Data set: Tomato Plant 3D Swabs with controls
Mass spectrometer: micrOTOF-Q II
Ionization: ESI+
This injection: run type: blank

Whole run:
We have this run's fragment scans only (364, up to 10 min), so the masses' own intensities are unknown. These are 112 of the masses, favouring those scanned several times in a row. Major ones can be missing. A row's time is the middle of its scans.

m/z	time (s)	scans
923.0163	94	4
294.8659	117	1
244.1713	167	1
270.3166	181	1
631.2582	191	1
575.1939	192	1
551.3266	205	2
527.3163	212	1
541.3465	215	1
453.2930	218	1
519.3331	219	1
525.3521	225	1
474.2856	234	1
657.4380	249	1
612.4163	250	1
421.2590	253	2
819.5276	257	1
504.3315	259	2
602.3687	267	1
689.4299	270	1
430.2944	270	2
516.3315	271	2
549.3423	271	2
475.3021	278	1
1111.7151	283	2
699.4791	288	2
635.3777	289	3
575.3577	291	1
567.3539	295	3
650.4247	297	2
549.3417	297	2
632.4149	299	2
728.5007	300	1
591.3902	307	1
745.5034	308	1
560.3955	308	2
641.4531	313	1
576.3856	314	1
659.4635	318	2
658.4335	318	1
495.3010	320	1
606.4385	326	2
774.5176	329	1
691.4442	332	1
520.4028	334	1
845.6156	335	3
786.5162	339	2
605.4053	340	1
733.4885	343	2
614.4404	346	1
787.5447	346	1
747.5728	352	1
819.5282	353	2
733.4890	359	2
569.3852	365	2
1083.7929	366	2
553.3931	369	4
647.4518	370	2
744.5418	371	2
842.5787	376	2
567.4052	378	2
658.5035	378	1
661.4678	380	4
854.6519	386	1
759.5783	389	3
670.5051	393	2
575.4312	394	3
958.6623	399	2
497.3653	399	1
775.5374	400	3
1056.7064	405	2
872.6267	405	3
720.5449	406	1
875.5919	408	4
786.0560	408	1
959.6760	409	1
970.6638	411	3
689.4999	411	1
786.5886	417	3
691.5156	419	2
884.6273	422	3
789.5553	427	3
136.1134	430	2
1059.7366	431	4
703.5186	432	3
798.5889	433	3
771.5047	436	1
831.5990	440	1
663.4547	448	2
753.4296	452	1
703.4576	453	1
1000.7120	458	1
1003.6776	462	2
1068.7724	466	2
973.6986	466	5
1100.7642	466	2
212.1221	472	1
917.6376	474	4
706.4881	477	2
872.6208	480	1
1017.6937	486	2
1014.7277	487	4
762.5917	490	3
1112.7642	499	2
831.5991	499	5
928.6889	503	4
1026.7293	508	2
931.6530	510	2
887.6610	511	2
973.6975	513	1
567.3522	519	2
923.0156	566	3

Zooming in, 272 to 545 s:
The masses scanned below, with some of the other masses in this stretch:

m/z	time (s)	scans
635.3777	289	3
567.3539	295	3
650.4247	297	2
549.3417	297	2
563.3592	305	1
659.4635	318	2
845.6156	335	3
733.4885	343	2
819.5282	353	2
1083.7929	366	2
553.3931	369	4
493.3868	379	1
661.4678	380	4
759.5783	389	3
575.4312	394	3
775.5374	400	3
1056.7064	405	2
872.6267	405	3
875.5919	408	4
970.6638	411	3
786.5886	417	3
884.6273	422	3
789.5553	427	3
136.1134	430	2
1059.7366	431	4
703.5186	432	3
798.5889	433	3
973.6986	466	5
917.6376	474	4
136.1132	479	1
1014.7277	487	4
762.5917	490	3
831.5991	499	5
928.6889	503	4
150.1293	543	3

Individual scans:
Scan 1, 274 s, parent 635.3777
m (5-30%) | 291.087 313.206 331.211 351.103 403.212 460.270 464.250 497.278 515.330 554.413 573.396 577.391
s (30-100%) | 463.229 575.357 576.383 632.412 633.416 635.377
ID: Precursor loses C2H4O2 to 575.357. Assigned ions: 515.330 C27H47O9+, 463.229 C23H36NaO8+, 403.212 C21H32NaO6+. Ion C33H56NaO10+, likely [M+Na]+ of C33H56O10; structure open.

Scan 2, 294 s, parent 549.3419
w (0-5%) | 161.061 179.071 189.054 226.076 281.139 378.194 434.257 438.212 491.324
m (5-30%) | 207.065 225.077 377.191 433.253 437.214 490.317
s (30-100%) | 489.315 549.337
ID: Ion C29H50NaO8+, likely [M+Na]+ of C29H50O8; structure open.

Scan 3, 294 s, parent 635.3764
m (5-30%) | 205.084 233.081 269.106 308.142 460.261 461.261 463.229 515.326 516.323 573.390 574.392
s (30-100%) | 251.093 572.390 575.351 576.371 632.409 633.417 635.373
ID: Precursor loses C2H4O2 to 575.351. Assigned ions: 269.106 C13H17O6+, 205.084 C10H14NaO3+. Ion C33H56NaO10+, likely [M+Na]+ of C33H56O10; structure open.

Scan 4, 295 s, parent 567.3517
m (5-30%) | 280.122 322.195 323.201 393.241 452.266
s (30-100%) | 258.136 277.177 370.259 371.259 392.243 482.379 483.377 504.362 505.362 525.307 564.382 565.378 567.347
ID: Precursor loses C3H6 to 525.307. Best ion formula, uncertain: C29H52NaO9+. Another ion of the same compound would help confirm this.

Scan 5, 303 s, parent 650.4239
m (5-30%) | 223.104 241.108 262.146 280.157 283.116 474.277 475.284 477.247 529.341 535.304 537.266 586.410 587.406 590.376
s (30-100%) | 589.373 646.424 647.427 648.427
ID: Precursor loses CH2O2 + H2O to 586.410. Best ion formula, uncertain: C34H61NNaO9+. A better scan would help confirm this.

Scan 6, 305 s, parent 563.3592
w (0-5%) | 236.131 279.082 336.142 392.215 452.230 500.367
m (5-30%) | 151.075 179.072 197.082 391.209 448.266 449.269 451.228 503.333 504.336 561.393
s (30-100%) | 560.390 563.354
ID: Precursor loses C2H4O2 to 503.333. Assigned product ions: 451.228 C22H36NaO8+, 391.209 C20H32NaO6+, 179.072 C10H11O3+. Ion C30H52NaO8+, likely [M+Na]+ of C30H52O8; structure open.

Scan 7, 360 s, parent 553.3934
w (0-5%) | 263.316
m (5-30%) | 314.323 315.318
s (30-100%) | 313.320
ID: Best ion formula, uncertain: C30H58NaO5S+. A better scan would help confirm this. Some main peaks are unassigned, so the spectrum may be mixed.

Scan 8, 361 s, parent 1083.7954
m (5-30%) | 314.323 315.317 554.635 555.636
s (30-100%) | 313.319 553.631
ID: Best ion formula, uncertain: C60H116NaO10S2+. Another ion of the same compound would help confirm this. Some main peaks are unassigned, so the spectrum may be mixed.

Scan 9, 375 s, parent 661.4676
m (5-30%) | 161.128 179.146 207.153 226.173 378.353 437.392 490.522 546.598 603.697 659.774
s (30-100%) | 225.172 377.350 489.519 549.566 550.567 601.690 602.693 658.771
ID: Best ion formula, uncertain: C37H66NaO8+. A better scan would help confirm this.

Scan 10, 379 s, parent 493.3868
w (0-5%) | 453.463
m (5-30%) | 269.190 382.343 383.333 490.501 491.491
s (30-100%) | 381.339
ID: Ion C28H54NaO5+, likely [M+Na]+ of C28H54O5; structure open. A better scan would help confirm this.
Possible structures for C28H54O5 [M+Na]+ (probability):
2-ethylhexyl 6-[6-(2-ethylhexoxy)-6-oxohexoxy]hexanoate, CCCCC(CC)COC(=O)CCCCCOCCCCCC(=O)OCC(CC)CCCC (0.15)
something else (0.85)

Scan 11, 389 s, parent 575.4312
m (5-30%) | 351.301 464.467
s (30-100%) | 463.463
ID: Best ion formula, uncertain: C33H60NaO6+. A better scan would help confirm this.

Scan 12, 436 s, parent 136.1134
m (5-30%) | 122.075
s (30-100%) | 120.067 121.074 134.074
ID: Best ion formula, uncertain: C9H14N+. A better scan would help confirm this.

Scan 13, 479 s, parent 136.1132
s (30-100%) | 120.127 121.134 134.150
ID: Best ion formula, uncertain: C9H14N+. A better scan would help confirm this.

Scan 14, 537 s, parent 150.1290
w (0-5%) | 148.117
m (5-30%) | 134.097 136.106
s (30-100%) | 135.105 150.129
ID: Best ion formula, uncertain: C10H16N+. A better scan would help confirm this.

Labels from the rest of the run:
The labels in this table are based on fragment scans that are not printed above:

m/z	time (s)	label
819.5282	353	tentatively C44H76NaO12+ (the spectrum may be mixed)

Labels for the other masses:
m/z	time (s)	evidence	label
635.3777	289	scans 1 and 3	probably C33H56O10 [M+Na]+
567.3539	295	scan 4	tentatively C29H52NaO9+
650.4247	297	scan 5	tentatively C34H61NNaO9+
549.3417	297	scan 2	probably C29H50O8 [M+Na]+
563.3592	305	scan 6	probably C30H52O8 [M+Na]+
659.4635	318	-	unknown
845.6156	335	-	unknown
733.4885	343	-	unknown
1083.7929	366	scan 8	tentatively C60H116NaO10S2+ (the spectrum may be mixed)
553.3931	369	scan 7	tentatively C30H58NaO5S+ (the spectrum may be mixed)
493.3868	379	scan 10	probably C28H54O5 [M+Na]+
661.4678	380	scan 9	tentatively C37H66NaO8+
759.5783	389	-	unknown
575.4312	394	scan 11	tentatively C33H60NaO6+
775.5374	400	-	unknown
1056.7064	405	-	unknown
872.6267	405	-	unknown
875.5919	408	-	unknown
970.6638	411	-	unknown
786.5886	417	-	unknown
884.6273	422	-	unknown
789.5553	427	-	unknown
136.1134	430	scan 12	tentatively C9H14N+
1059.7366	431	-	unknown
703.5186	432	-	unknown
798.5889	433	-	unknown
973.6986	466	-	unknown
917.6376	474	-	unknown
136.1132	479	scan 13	tentatively C9H14N+
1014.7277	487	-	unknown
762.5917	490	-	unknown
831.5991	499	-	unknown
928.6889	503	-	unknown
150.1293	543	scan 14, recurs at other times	tentatively C10H16N+ (perhaps background, or a peak's tail)